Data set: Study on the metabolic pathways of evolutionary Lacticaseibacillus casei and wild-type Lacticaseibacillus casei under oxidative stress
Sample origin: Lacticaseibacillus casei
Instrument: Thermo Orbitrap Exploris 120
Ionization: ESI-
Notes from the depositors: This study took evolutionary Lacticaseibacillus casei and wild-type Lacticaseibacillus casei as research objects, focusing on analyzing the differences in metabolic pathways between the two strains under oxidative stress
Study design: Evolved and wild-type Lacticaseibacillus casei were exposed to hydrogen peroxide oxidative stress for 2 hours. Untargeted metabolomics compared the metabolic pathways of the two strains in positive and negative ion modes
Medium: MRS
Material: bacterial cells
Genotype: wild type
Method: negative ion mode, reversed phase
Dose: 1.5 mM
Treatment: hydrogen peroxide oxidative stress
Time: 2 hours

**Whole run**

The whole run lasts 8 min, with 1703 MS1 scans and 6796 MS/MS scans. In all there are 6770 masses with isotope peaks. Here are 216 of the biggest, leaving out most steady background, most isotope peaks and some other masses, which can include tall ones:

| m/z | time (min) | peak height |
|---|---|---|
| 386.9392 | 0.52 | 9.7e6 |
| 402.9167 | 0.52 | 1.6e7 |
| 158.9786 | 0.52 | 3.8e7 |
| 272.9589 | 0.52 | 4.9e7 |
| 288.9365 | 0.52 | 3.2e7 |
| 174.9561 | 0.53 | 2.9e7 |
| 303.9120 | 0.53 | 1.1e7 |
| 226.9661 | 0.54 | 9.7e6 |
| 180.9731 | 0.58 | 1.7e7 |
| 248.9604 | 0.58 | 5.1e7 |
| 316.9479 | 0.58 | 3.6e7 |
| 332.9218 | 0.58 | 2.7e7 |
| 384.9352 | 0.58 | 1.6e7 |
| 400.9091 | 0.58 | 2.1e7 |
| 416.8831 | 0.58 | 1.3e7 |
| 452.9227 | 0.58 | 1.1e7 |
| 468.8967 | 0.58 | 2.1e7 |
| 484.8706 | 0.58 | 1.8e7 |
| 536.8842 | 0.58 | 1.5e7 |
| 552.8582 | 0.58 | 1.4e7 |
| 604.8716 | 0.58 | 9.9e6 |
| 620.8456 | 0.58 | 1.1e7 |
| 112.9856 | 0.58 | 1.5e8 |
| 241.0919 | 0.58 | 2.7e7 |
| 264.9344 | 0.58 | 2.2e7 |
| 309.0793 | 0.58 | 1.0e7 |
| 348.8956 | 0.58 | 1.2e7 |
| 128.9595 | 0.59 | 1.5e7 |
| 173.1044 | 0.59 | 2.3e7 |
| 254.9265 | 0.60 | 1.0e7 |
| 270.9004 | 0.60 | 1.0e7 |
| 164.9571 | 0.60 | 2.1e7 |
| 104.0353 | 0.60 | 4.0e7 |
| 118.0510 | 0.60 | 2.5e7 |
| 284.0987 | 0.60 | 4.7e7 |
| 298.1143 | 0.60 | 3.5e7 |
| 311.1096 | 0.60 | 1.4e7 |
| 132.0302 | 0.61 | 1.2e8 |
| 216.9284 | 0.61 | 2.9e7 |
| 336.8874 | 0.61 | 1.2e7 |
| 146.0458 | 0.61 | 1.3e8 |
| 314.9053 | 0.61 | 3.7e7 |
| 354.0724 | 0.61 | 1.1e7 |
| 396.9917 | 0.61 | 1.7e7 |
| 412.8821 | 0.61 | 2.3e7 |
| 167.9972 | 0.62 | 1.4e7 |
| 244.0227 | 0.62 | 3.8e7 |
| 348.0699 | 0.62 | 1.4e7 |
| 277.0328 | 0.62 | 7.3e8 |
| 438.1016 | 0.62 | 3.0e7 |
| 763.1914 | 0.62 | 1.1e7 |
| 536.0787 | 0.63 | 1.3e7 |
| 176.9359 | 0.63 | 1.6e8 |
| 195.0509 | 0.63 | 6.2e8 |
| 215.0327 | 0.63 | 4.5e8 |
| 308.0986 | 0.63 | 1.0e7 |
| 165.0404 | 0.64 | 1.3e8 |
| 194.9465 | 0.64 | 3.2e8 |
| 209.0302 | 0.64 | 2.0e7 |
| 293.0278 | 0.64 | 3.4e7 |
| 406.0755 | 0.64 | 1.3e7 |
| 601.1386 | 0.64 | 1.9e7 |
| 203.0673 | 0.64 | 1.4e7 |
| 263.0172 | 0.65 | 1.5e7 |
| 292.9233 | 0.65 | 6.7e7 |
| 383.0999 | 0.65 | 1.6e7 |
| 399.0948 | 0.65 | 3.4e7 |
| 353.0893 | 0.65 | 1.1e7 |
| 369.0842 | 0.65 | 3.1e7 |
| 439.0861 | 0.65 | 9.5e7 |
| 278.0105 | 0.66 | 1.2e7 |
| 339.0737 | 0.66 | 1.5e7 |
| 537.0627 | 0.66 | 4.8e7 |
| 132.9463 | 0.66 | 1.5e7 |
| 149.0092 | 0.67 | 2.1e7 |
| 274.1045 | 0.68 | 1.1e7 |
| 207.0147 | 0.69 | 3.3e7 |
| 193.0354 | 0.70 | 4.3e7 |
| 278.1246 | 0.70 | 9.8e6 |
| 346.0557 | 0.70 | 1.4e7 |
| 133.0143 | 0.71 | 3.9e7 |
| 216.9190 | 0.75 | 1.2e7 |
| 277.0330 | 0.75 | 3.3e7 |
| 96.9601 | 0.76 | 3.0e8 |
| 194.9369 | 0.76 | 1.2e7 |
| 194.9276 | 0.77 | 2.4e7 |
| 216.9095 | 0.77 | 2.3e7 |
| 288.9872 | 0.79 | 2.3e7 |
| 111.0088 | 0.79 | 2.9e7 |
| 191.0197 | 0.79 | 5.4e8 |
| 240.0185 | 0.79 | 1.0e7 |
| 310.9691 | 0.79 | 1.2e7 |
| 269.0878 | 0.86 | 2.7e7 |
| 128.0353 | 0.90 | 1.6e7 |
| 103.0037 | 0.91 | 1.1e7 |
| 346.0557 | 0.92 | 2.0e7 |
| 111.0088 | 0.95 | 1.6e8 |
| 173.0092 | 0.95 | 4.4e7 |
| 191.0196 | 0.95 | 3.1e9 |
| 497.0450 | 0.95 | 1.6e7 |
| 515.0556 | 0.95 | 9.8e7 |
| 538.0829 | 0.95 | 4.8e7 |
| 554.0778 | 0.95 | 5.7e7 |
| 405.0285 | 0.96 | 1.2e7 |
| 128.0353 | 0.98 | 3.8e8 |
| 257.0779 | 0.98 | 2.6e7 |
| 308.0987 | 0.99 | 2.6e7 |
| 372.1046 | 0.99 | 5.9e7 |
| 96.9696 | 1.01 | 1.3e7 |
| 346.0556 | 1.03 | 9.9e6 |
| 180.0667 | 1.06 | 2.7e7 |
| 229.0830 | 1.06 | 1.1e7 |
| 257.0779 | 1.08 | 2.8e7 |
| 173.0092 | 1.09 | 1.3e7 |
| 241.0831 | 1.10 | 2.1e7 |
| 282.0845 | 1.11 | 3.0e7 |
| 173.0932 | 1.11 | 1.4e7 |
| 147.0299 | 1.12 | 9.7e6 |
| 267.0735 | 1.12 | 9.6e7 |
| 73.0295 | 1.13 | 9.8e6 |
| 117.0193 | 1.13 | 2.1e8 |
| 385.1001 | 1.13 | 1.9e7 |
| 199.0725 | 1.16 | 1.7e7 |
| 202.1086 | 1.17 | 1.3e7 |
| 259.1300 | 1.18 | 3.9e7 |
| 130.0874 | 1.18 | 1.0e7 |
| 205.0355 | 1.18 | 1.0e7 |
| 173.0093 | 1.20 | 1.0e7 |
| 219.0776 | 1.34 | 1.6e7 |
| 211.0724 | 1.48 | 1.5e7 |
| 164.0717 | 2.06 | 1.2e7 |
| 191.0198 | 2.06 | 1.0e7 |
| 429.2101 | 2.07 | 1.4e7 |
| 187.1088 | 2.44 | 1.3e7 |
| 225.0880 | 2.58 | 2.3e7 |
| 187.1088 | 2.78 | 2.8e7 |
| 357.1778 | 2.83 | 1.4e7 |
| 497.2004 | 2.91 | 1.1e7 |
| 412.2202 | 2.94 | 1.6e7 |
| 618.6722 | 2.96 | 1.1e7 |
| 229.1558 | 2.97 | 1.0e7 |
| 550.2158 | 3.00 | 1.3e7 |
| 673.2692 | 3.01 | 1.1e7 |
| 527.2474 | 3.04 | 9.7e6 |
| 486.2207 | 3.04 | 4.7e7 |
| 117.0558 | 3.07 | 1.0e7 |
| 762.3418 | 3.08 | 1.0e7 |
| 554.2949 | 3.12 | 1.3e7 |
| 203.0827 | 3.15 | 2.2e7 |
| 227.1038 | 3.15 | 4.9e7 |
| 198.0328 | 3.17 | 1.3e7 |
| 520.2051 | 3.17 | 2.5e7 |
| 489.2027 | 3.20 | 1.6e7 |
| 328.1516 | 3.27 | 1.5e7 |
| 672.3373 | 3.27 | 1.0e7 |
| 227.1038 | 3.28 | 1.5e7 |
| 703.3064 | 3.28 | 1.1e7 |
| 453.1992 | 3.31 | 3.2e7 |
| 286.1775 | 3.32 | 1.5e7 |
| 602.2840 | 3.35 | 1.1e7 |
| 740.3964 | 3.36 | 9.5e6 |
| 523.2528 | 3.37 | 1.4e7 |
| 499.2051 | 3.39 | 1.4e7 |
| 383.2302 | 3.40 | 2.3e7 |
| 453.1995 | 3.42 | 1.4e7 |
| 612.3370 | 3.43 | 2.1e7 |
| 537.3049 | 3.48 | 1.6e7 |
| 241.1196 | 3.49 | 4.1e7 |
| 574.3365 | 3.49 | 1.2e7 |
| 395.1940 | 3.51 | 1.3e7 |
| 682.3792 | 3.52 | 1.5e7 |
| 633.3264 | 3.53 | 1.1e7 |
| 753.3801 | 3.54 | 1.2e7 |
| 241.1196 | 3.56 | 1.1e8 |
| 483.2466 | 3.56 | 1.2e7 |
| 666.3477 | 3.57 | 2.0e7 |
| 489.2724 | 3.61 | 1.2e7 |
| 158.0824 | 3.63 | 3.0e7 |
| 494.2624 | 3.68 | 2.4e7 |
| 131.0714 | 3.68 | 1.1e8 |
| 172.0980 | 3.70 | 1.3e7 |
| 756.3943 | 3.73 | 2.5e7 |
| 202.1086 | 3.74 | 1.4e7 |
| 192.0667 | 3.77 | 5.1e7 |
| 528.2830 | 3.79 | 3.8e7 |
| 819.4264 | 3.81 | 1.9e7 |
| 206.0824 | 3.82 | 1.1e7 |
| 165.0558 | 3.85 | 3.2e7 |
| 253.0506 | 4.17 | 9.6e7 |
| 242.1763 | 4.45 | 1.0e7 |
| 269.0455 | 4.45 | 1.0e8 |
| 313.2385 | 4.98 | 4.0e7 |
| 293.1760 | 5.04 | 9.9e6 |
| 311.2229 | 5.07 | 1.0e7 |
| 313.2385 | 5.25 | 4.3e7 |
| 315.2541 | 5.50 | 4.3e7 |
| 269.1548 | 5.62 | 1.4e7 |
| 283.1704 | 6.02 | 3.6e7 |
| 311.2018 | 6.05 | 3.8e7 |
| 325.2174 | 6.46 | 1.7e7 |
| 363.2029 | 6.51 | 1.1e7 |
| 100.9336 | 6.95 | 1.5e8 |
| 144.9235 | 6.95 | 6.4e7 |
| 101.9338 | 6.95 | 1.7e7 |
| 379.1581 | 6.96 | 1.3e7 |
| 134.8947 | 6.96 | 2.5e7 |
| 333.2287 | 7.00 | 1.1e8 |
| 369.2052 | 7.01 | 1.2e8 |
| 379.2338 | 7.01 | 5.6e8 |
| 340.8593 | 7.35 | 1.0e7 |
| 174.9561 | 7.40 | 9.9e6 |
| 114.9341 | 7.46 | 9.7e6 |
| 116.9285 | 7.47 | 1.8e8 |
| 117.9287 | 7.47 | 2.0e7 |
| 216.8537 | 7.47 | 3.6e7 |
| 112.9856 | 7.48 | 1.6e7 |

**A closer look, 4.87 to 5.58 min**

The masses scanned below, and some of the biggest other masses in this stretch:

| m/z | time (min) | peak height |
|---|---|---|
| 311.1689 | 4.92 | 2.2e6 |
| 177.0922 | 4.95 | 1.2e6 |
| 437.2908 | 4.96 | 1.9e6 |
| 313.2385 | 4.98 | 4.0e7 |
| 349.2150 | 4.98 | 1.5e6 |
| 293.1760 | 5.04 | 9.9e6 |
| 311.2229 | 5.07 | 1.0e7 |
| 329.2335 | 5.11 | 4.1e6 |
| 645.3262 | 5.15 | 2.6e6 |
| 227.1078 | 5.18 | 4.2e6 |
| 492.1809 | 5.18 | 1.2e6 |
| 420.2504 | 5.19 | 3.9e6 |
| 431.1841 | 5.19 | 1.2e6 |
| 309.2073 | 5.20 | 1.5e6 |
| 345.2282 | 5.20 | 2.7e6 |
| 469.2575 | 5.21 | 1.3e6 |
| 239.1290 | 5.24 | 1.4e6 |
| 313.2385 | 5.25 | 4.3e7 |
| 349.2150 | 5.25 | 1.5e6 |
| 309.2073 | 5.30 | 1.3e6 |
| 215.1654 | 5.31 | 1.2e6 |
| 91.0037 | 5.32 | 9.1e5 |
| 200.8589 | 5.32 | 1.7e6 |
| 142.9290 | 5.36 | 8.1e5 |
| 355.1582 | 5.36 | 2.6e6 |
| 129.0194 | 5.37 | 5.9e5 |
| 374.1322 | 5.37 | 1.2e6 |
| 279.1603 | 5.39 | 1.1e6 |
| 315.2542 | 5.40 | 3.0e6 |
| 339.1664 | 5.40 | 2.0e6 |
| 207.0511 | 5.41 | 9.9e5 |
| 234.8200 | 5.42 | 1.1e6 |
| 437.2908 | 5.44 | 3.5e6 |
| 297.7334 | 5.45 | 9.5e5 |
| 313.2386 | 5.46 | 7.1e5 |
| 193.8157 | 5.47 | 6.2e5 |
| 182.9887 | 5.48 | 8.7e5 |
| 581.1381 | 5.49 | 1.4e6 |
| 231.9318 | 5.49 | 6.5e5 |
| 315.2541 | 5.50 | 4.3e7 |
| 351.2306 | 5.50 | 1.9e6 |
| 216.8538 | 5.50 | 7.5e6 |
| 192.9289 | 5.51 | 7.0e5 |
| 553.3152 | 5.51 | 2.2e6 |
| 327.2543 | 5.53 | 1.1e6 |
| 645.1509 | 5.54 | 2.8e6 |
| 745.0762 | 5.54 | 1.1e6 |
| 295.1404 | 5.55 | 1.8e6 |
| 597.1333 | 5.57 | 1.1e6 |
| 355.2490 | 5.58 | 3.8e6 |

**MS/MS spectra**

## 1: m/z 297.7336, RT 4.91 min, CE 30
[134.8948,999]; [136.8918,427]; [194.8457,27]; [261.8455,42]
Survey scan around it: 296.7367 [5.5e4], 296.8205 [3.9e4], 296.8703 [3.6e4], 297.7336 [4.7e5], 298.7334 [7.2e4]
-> Reads as inorganic or metal-containing ion. (p = 0.65)

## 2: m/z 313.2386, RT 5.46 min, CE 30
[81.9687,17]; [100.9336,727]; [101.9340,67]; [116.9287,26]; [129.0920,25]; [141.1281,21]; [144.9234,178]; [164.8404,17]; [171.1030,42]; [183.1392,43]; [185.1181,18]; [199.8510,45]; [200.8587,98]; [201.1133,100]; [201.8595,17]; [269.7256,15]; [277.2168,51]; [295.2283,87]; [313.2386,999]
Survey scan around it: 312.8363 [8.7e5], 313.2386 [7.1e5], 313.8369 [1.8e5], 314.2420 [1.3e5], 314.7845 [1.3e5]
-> Composition C18H33O4-; not identified further. The spectrum may be mixed.

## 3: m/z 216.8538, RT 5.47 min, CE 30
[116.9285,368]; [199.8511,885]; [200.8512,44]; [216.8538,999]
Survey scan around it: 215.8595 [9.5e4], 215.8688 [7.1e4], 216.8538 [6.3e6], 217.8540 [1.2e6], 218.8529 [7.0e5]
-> Reads as inorganic or metal-containing ion. (p = 0.80)

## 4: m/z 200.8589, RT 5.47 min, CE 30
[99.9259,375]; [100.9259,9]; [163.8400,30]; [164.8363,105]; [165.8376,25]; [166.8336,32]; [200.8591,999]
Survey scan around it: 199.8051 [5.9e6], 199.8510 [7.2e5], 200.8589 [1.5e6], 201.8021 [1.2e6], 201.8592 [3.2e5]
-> Reads as inorganic or metal-containing ion. (p = 0.80)

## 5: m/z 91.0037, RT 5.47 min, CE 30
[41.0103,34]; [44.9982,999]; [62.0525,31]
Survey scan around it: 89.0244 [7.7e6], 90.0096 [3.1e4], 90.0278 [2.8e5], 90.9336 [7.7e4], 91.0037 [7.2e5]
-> Composition C2H3O4-; not identified further. A better scan would help confirm this. (p = 0.96).
Peak formulas, by exact mass:
m/z 44.9982 CHO2-

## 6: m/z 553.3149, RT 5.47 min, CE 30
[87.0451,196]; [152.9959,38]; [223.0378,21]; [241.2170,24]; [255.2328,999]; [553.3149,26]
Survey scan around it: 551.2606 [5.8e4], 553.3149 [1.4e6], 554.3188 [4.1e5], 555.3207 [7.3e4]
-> Best ion formula, uncertain: C26H50O10P-.
Peak formulas, by exact mass:
m/z 87.0451 C4H7O2-
m/z 255.2328 C16H31O2-
m/z 553.3149 precursor

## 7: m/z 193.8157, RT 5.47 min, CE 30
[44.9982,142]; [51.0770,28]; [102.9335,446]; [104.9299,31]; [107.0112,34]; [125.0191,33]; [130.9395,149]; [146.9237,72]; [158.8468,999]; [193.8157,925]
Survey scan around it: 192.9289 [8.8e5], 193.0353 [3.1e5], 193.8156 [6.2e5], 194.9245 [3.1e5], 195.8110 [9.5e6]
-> Reads as inorganic or metal-containing ion. (p = 0.80)

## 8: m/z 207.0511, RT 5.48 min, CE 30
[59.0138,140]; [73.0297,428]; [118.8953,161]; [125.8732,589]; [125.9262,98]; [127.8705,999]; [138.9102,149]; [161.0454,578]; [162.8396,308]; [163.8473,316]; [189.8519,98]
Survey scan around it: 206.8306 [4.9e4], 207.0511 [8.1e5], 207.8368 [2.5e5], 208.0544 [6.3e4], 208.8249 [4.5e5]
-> Composition C7H11O7-; not identified further. Some main peaks are unassigned, so the spectrum may be mixed.

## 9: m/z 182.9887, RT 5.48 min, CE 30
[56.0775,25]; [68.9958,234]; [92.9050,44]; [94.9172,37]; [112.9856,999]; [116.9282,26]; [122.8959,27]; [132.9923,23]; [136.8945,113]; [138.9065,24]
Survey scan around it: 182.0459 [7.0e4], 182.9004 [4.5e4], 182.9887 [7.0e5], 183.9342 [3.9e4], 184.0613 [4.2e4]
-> Reads as inorganic or metal-containing ion. (p = 0.80)

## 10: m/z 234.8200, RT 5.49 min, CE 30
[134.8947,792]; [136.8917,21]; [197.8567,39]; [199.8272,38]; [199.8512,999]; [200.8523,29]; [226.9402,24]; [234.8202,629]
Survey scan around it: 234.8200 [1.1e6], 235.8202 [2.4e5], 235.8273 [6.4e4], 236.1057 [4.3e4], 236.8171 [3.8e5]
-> Reads as inorganic or metal-containing ion. (p = 0.80)

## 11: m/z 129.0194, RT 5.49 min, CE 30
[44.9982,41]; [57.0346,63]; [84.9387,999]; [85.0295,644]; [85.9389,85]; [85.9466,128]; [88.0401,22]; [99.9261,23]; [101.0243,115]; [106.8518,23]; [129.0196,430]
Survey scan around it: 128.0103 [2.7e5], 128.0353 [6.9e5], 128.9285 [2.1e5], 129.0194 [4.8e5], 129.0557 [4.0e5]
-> Likely formula C5H6O4 ([M-H]-, ion C5H5O4-). The spectrum may be mixed.

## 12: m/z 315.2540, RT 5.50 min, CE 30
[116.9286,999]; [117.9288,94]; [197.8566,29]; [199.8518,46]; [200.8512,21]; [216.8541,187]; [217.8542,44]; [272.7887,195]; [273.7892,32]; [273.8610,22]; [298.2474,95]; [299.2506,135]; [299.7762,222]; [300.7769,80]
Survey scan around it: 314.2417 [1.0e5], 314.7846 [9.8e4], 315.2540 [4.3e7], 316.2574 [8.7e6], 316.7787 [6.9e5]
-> Composition C18H35O4-; not identified further. A better scan would help confirm this. Some main peaks are unassigned, so the spectrum may be mixed.

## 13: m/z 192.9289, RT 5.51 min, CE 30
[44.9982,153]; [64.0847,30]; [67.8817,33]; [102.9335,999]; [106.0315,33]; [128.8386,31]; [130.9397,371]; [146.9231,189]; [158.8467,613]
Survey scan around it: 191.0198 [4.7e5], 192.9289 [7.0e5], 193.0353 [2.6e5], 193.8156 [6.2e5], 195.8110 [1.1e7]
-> Reads as inorganic or metal-containing ion. (p = 0.80)

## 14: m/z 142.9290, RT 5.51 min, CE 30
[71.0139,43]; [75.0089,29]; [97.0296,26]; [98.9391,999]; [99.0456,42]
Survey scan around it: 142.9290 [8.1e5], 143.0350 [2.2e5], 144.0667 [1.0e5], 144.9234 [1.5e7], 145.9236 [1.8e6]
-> Reads as inorganic or metal-containing ion. (p = 0.80)

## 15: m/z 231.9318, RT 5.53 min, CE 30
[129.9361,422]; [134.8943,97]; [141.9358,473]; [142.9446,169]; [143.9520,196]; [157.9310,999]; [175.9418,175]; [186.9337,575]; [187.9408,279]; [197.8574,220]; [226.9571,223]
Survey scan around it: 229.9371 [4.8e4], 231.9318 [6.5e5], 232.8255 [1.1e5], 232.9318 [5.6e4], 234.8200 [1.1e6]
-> Reads as inorganic or metal-containing ion. (p = 0.80)

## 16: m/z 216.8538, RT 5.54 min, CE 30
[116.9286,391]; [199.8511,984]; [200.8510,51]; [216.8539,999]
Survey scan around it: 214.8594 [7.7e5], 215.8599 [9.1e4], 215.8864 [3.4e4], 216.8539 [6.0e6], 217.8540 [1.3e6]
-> Reads as inorganic or metal-containing ion. (p = 0.80)

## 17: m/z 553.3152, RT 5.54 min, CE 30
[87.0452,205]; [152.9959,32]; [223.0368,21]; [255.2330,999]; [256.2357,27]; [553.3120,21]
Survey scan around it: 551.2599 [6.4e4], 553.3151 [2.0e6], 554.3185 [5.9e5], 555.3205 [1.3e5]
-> Best ion formula, uncertain: C26H50O10P-.
Peak formulas, by exact mass:
m/z 87.0452 C4H7O2-
m/z 255.2330 C16H31O2-
m/z 553.3120 precursor

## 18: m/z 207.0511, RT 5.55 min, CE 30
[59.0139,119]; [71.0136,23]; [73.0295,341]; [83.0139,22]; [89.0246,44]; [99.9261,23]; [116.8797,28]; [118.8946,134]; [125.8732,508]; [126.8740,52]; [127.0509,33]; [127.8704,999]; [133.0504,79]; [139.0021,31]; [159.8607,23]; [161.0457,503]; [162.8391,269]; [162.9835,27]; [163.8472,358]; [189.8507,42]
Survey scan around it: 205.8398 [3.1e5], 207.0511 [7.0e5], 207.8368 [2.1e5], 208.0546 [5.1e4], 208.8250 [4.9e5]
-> Composition C7H11O7-; not identified further. Some main peaks are unassigned, so the spectrum may be mixed.

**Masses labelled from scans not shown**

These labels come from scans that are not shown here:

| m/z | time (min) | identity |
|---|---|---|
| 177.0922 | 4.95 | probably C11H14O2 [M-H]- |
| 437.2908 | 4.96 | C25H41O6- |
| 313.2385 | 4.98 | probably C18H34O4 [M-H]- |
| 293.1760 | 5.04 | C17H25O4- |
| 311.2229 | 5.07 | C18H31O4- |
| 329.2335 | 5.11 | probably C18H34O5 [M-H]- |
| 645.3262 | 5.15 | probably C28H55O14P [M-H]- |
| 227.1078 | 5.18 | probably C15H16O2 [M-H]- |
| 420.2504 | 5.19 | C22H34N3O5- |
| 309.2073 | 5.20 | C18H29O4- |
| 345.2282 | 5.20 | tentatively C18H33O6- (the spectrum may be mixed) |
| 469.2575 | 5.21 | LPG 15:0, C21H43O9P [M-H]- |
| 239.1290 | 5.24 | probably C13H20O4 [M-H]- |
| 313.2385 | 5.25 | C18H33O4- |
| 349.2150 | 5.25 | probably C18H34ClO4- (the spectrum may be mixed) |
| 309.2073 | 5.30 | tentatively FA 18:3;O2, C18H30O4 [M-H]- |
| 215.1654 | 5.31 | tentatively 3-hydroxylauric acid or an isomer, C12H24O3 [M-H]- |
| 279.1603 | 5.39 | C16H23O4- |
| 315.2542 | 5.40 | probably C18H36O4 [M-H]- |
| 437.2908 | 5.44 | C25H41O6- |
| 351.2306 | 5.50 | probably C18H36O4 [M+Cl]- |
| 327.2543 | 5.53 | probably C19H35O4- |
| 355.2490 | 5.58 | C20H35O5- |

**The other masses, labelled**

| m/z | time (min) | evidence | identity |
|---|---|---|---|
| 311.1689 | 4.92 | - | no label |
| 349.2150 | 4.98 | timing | probably [M+Cl]- of the molecule that gives 313.2385 (C18H34O4) |
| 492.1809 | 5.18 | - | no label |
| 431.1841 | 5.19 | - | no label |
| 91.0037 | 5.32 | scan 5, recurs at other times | probably C2H3O4- (perhaps background, or a peak's tail) |
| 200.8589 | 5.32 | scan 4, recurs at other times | probably an inorganic or metal-containing ion (perhaps background, or a peak's tail) |
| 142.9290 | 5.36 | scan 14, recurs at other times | probably an inorganic or metal-containing ion (perhaps background, or a peak's tail) |
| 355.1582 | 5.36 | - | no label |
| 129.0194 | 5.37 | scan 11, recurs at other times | probably C5H6O4 [M-H]- (the spectrum may be mixed) (perhaps background, or a peak's tail) |
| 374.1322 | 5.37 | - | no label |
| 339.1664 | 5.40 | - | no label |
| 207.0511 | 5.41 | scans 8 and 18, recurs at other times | probably C7H11O7- (the spectrum may be mixed) (perhaps background, or a peak's tail) |
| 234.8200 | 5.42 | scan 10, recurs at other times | probably an inorganic or metal-containing ion (perhaps background, or a peak's tail) |
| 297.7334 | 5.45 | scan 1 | probably an inorganic or metal-containing ion |
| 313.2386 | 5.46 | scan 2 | probably C18H33O4- (the spectrum may be mixed) |
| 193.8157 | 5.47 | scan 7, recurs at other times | probably an inorganic or metal-containing ion (perhaps background, or a peak's tail) |
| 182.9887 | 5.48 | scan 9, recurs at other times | probably an inorganic or metal-containing ion (perhaps background, or a peak's tail) |
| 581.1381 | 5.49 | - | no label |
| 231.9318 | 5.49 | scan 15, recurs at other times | probably an inorganic or metal-containing ion (perhaps background, or a peak's tail) |
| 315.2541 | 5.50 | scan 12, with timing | probably [M-H]- of the molecule that gives 351.2306 (C18H36O4) |
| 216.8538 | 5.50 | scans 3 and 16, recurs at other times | probably an inorganic or metal-containing ion (perhaps background, or a peak's tail) |
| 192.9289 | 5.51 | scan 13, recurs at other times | probably an inorganic or metal-containing ion (perhaps background, or a peak's tail) |
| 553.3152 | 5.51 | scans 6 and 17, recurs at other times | tentatively C26H50O10P- (perhaps background, or a peak's tail) |
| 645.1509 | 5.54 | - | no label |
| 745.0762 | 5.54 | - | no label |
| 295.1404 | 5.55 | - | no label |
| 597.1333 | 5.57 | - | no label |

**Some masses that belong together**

- At 4.98 min, 2 masses probably come from one molecule, C18H34O4: 313.2385 [M-H]- and 349.2150 [M+Cl]-.
- At 5.50 min, 2 masses probably come from one molecule, C18H36O4: 351.2306 [M+Cl]- and 315.2541 [M-H]-.